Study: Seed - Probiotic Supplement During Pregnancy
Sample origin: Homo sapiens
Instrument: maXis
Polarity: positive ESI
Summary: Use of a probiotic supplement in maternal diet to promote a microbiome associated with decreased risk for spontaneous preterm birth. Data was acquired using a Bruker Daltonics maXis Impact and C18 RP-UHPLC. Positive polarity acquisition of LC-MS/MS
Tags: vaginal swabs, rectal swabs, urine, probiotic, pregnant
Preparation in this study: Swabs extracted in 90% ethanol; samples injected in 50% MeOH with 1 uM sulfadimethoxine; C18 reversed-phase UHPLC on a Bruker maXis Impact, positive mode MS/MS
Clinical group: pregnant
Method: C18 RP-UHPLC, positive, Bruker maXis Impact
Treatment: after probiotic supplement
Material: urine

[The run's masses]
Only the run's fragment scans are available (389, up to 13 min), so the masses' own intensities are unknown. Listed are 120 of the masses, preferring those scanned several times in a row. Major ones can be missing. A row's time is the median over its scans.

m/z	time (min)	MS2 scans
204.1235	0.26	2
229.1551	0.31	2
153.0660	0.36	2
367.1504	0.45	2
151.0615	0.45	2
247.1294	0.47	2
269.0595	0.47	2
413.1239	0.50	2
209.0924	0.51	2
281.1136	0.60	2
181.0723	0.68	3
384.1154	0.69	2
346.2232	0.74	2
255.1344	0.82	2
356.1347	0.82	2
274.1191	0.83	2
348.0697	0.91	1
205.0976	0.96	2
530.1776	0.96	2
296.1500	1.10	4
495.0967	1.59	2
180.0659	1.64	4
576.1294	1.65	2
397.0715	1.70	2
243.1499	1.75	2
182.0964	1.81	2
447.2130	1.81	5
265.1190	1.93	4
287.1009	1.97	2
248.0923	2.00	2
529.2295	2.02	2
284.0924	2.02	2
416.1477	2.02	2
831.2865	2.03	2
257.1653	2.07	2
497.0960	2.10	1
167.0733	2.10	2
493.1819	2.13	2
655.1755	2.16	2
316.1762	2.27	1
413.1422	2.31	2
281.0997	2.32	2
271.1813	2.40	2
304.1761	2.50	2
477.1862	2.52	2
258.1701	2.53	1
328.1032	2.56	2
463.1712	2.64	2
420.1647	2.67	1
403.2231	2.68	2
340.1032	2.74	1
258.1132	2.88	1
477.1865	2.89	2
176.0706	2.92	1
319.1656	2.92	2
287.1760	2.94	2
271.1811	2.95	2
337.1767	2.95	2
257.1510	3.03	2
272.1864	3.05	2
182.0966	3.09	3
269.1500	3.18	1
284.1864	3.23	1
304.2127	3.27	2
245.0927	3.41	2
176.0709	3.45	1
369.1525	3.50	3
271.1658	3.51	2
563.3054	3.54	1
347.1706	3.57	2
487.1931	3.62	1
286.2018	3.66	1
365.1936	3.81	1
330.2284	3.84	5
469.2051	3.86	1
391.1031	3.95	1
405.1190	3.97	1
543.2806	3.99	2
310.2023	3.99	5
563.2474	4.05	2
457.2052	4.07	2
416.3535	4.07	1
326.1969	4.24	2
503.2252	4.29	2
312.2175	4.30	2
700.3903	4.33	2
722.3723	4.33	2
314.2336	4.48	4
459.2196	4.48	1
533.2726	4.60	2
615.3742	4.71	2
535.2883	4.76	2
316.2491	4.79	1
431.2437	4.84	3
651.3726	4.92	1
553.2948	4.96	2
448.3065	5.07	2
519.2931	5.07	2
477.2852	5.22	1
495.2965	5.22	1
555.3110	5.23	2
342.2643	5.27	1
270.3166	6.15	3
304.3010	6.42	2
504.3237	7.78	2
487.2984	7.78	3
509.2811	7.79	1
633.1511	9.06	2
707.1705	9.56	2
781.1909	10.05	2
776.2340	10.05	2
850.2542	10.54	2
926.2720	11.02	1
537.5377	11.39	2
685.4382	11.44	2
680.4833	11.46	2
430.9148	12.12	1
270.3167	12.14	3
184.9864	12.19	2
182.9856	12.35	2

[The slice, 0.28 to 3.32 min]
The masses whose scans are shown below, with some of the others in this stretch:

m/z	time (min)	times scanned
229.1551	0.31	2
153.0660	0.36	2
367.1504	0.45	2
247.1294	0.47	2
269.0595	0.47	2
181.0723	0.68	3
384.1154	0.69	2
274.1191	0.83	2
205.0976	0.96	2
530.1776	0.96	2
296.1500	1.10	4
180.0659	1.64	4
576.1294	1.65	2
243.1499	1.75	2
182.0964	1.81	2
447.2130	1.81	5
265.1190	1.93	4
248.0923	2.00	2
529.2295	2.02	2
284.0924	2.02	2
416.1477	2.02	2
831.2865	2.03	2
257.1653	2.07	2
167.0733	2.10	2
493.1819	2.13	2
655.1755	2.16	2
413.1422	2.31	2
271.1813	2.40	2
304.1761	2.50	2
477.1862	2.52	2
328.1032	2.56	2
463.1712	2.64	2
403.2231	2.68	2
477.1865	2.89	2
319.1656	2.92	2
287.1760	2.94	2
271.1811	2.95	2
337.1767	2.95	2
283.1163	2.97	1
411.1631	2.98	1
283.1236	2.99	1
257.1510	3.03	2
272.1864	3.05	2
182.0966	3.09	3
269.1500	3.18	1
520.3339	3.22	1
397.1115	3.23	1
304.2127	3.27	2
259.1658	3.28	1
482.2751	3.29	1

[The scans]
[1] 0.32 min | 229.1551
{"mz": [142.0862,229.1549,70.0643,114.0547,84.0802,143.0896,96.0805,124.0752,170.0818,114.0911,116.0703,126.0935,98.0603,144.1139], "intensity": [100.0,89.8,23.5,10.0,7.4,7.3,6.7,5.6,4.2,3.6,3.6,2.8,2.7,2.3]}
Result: [M]+ of C11H21N2O3; best candidate, uncertain: Tmap, CC(C(=O)N1CCCC1C(=O)[O-])[N+](C)(C)C. (p = 0.67).
Candidates, with the chance of each:
  Tmap, CC(C(=O)N1CCCC1C(=O)[O-])[N+](C)(C)C as [M]+: 0.67
  C[N+](C)(C)CCC(=O)N1CCCC1C(=O)O as [M]+ (in silico): 0.03
  something else: 0.30
Peak formulas, by exact mass:
  m/z 70.0643 C4H8N+
  m/z 84.0802 C5H10N+
  m/z 96.0805 C6H10N+
  m/z 114.0547 C5H8NO2+
  m/z 124.0752 C7H10NO+
  m/z 142.0862 C7H12NO2+ (C4H9NO lost)
  m/z 170.0818 C8H12NO3+ (C3H9N lost)
  m/z 229.1549 C11H21N2O3+ precursor

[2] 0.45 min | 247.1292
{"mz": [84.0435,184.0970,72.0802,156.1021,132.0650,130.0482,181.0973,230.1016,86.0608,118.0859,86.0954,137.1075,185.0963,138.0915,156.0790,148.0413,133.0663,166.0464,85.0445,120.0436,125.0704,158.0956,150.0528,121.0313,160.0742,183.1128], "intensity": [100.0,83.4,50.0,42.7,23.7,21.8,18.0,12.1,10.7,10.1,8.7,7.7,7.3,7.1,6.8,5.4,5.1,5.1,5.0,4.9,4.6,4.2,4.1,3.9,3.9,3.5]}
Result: [M+H]+ of C10H18N2O5; best candidate, uncertain: gamma-glutamylvaline, CC(C)C(NC(=O)CCC(N)C(=O)O)C(=O)O. (p = 0.53). Class: Carboxylic acids and derivatives.
Candidates for C10H18N2O5 [M+H]+, with the chance of each:
  gamma-glutamylvaline, CC(C)C(NC(=O)CCC(N)C(=O)O)C(=O)O: 0.53
  2-amino-5-[[(1S)-1-carboxybutyl]amino]-5-oxopentanoic acid, CCCC(NC(=O)CCC(N)C(=O)O)C(=O)O: 0.04
  H-glu-val-oh, CC(C)C(NC(=O)C(N)CCC(=O)O)C(=O)O: 0.03
  something else: 0.40
Peak formulas, by exact mass:
  m/z 72.0802 C4H10N+
  m/z 84.0435 C4H6NO+
  m/z 86.0608 C4H8NO+
  m/z 86.0954 C5H12N+
  m/z 118.0859 C5H12NO2+
  m/z 120.0436 C7H6NO+
  m/z 125.0704 C6H9N2O+
  m/z 132.0650 C5H10NO3+
  m/z 137.1075 C8H13N2+
  m/z 138.0915 C8H12NO+
  m/z 156.1021 C8H14NO2+ (C2H5NO3 lost)
  m/z 181.0973 C9H13N2O2+
  m/z 184.0970 C9H14NO3+ (CH5NO2 lost)
  m/z 230.1016 C10H16NO5+ (NH3 lost)

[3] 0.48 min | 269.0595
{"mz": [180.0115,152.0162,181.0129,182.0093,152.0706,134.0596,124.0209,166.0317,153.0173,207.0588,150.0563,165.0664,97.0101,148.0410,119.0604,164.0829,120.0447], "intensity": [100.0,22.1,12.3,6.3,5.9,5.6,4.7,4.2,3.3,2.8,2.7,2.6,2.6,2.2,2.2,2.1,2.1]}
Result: Ion C11H13N2O4S+, likely [M+H]+ of C11H12N2O4S; structure open. (p = 0.70).
Peak formulas, by exact mass:
  m/z 124.0209 C6H6NS+
  m/z 134.0596 C8H8NO+
  m/z 152.0162 C7H6NOS+
  m/z 152.0706 C8H10NO2+
  m/z 166.0317 C8H8NOS+
  m/z 180.0115 C8H6NO2S+ (C3H7NO2 lost)

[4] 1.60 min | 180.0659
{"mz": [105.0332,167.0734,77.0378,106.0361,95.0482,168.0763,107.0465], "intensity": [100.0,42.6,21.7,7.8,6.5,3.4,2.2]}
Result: Composition C9H10NO3+; not identified further. A better scan would help confirm this. (p = 0.97).
Peak formulas, by exact mass:
  m/z 77.0378 C6H5+
  m/z 95.0482 C6H7O+ (C3H3NO2 lost)
  m/z 105.0332 C7H5O+ (C2H5NO2 lost)

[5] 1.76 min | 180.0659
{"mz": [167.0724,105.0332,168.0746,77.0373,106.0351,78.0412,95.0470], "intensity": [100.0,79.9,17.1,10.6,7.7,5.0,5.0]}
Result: Composition C9H10NO3+; not identified further. Some main peaks are unassigned, so the spectrum may be mixed.

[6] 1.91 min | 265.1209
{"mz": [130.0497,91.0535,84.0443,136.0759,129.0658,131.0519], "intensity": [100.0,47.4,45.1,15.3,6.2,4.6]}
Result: Low-mass fragments fit 130.0497 C5H8NO3+, 129.0658 C5H9N2O2+, 91.0535 C7H7+, 84.0443 C4H6NO+. Commonly read as 91.0535 (benzyl or tropylium), 84.0443 (glutamate or glutamine fragment), though other structures fit.

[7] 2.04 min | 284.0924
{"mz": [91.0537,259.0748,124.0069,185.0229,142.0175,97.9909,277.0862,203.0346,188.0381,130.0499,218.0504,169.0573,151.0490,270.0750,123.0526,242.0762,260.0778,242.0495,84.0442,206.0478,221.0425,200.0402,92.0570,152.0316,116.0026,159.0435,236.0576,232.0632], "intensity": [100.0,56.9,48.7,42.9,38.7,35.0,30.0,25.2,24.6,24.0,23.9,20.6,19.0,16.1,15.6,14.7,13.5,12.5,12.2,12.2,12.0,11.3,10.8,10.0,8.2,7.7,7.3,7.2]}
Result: Low-mass fragments fit 130.0499 C5H8NO3+, 91.0537 C7H7+, 84.0442 C4H6NO+. Commonly read as 91.0537 (benzyl or tropylium), though other structures fit.

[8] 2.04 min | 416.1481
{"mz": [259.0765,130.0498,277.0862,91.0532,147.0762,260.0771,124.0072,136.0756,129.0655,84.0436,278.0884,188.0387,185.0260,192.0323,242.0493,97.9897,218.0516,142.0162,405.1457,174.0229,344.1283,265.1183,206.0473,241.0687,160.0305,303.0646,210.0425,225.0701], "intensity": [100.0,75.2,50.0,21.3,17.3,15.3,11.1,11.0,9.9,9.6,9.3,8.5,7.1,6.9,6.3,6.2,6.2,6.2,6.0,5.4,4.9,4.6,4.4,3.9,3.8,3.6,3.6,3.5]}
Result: Low-mass fragments fit 147.0762 C5H11N2O3+, 136.0756 C8H10NO+, 130.0498 C5H8NO3+, 129.0655 C5H9N2O2+, 84.0436 C4H6NO+.

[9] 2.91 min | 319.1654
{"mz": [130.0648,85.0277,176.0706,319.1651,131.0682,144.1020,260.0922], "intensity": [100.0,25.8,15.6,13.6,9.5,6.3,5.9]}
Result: [M+H]+ of C17H22N2O4; best candidate, uncertain: C[N+](C)(C)CC(CC(=O)[O-])OC(=O)Cc1c[nH]c2ccccc12. (p = 0.64).
Candidates for C17H22N2O4 [M+H]+, with the chance of each:
  C[N+](C)(C)CC(CC(=O)[O-])OC(=O)Cc1c[nH]c2ccccc12: 0.64
  something else: 0.36
Peak formulas, by exact mass:
  m/z 85.0277 C4H5O2+
  m/z 130.0648 C9H8N+
  m/z 144.1020 C7H14NO2+
  m/z 176.0706 C10H10NO2+
  m/z 260.0922 C14H14NO4+ (C3H9N lost)
  m/z 319.1651 C17H23N2O4+ precursor

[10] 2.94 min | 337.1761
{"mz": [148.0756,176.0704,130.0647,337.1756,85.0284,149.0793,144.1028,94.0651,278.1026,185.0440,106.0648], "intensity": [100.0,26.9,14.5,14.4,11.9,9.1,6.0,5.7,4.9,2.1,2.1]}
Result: Tentative composition C17H25N2O5+. (p = 0.66).
Candidates for C17H24N2O5 [M+H]+, with the chance of each:
  C[N+](C)(C)CC(CC(=O)[O-])OC(=O)CCC(=O)Nc1ccccc1 (in silico): 0.14
  something else: 0.86
Peak formulas, by exact mass:
  m/z 85.0284 C4H5O2+
  m/z 94.0651 C6H8N+
  m/z 130.0647 C9H8N+
  m/z 148.0756 C9H10NO+
  m/z 176.0704 C10H10NO2+
  m/z 278.1026 C14H16NO5+ (C3H9N lost)
  m/z 337.1756 C17H25N2O5+ precursor

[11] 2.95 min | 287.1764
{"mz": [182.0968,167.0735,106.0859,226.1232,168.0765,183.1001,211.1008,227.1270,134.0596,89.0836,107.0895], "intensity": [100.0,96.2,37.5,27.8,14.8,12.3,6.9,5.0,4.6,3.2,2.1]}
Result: [M+H]+ of C17H22N2O2, probably CC(OCC[N+](C)(C)[O-])(c1ccccc1)c1ccccn1. (p = 0.72).
Candidates for C17H22N2O2 [M+H]+, with the chance of each:
  CC(OCC[N+](C)(C)[O-])(c1ccccc1)c1ccccn1: 0.72
  something else: 0.28
Peak formulas, by exact mass:
  m/z 106.0859 C4H12NO2+ (piece *OCC[N+](C)(C)[O-])
  m/z 134.0596 C8H8NO+
  m/z 167.0735 C12H9N+•
  m/z 182.0968 C13H12N+ (piece *C(C)(c1ccccc1)c1ccccn1)
  m/z 226.1232 C15H16NO+ (piece *CCOC(C)(c1ccccc1)c1ccccn1)

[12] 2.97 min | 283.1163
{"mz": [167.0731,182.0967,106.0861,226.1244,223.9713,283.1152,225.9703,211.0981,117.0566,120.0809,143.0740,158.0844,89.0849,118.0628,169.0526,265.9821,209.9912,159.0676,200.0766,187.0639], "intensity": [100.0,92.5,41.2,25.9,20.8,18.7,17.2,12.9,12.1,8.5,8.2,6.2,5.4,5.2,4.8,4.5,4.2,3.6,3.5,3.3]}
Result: Composition C12H20NaO6+; not identified further. Another ion of the same compound would help confirm this. Some main peaks are unassigned, so the spectrum may be mixed.

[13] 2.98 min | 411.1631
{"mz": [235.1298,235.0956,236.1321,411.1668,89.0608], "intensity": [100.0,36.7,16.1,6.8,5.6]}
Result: Tentative composition C18H28NaO9+. (p = 0.81).
Peak formulas, by exact mass:
  m/z 235.0956 C13H15O4+
  m/z 235.1298 C12H20NaO3+
  m/z 411.1668 C18H28NaO9+ precursor

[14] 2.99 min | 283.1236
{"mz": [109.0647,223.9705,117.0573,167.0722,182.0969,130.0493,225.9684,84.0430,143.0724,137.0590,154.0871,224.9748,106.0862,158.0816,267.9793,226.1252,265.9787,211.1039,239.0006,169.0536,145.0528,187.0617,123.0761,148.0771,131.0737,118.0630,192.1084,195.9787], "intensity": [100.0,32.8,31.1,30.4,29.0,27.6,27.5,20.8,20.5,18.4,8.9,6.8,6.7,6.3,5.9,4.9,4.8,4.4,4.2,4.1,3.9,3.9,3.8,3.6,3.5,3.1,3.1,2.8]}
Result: No confident match or formula.

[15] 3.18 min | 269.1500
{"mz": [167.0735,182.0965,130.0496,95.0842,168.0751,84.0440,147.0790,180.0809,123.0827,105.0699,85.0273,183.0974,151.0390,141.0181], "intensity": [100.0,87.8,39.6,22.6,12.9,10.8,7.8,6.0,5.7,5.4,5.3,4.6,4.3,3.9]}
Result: Ion C13H21N2O4+, likely [M+H]+ of C13H20N2O4; structure open. (p = 0.84). Class: Carboxylic acids and derivatives.
Peak formulas, by exact mass:
  m/z 84.0440 C4H6NO+
  m/z 105.0699 C8H9+
  m/z 130.0496 C5H8NO3+
  m/z 151.0390 C8H7O3+
  m/z 167.0735 C12H9N+•
  m/z 180.0809 C13H10N+

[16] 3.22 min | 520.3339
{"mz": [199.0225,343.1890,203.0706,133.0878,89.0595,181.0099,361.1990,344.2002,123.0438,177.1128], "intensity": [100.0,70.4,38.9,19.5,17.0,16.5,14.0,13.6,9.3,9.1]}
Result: [M+NH4]+ of C22H46O12, probably undecaethylene glycol, OCCOCCOCCOCCOCCOCCOCCOCCOCCOCCOCCO. A better scan would help confirm this. (p = 0.90).
Candidates for C22H46O12 [M+NH4]+, with the chance of each:
  undecaethylene glycol, OCCOCCOCCOCCOCCOCCOCCOCCOCCOCCOCCO: 0.90
  something else: 0.10
Peak formulas, by exact mass:
  m/z 89.0595 C4H9O2+ (piece *CCOCCO)
  m/z 123.0438 C7H7O2+
  m/z 177.1128 C8H17O4+ (piece *CCOCCOCCOCCO)
  m/z 199.0225 C8H7O6+
  m/z 203.0706 C12H11O3+

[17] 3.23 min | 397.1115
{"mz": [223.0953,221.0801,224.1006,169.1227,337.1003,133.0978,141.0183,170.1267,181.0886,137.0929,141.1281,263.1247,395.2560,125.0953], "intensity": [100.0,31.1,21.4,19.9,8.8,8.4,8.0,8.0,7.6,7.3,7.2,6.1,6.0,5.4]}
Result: Tentative composition C16H22NaO10+. (p = 0.63).
Peak formulas, by exact mass:
  m/z 125.0953 C8H13O+
  m/z 137.0929 C7H14NaO+
  m/z 141.0183 C6H5O4+
  m/z 141.1281 C9H17O+
  m/z 169.1227 C10H17O2+
  m/z 221.0801 C12H13O4+
  m/z 223.0953 C12H15O4+
  m/z 263.1247 C13H20NaO4+

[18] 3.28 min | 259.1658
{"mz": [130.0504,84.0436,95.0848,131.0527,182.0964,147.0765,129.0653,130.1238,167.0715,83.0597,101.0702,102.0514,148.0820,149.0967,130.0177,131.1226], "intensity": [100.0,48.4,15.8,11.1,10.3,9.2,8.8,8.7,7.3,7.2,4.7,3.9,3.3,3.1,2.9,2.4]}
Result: [M+H]+ of C12H22N2O4; a weak lead is 4-methylhexanoylglutamine, CCC(C)CCC(=O)NC(CCC(N)=O)C(=O)O or something close to it. (p = 0.52).
Peak formulas, by exact mass:
  m/z 83.0597 C4H7N2+
  m/z 84.0436 C4H6NO+
  m/z 95.0848 C7H11+
  m/z 101.0702 C4H9N2O+
  m/z 129.0653 C5H9N2O2+
  m/z 130.0504 C5H8NO3+
  m/z 147.0765 C5H11N2O3+

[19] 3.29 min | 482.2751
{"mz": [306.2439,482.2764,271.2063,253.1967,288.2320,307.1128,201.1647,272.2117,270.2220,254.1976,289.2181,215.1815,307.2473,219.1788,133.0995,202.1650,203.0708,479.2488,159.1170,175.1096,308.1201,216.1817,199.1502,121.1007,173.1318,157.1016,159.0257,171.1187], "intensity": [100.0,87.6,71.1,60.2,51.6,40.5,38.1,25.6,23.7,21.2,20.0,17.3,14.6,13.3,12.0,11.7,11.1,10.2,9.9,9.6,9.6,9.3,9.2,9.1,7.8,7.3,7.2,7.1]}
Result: Composition C25H40NO8+; not identified further. A better scan would help confirm this.

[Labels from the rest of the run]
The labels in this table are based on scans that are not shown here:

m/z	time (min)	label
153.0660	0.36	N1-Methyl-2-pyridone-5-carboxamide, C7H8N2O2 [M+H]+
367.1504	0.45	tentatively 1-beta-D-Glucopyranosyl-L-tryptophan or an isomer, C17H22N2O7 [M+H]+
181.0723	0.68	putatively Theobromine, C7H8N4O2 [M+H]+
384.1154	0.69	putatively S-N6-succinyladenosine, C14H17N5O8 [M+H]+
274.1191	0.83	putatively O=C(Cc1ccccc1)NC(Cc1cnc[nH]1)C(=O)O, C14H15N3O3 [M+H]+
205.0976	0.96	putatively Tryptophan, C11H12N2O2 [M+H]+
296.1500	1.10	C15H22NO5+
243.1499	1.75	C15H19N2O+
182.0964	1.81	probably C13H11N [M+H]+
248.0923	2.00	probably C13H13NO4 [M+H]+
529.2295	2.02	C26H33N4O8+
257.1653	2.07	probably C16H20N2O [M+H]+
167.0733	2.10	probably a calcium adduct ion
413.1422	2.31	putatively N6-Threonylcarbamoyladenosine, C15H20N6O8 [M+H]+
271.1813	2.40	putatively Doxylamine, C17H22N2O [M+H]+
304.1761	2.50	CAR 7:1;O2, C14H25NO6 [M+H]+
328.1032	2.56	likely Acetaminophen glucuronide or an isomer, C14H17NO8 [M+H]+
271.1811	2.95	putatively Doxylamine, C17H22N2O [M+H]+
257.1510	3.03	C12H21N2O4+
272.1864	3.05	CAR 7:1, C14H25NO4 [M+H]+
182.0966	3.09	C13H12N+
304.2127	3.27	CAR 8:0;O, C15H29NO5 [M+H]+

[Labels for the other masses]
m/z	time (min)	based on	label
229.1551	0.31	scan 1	tentatively Tmap, C11H21N2O3 [M]+
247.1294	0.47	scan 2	tentatively gamma-glutamylvaline, C10H18N2O5 [M+H]+
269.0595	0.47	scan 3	probably C11H12N2O4S [M+H]+
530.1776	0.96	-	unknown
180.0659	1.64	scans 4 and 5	probably C9H10NO3+
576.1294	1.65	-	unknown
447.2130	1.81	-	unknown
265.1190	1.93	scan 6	unknown
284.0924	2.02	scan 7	unknown
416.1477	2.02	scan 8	unknown
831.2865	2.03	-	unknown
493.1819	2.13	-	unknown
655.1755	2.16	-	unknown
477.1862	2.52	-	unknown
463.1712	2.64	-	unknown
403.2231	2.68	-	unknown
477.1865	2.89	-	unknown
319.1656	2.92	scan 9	tentatively C[N+](C)(C)CC(CC(=O)[O-])OC(=O)Cc1c[nH]c2ccccc12, C17H22N2O4 [M+H]+
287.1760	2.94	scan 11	likely CC(OCC[N+](C)(C)[O-])(c1ccccc1)c1ccccn1, C17H22N2O2 [M+H]+
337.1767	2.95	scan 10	tentatively C17H25N2O5+
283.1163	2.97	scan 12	probably C12H20NaO6+ (the spectrum may be mixed)
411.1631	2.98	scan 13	tentatively C18H28NaO9+
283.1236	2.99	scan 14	unknown
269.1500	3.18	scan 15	probably C13H20N2O4 [M+H]+
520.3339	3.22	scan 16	likely undecaethylene glycol, C22H46O12 [M+NH4]+, usually a lab contaminant
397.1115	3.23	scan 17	tentatively C16H22NaO10+
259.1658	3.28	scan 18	tentatively 4-methylhexanoylglutamine or an isomer, C12H22N2O4 [M+H]+
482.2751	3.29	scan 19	probably C25H40NO8+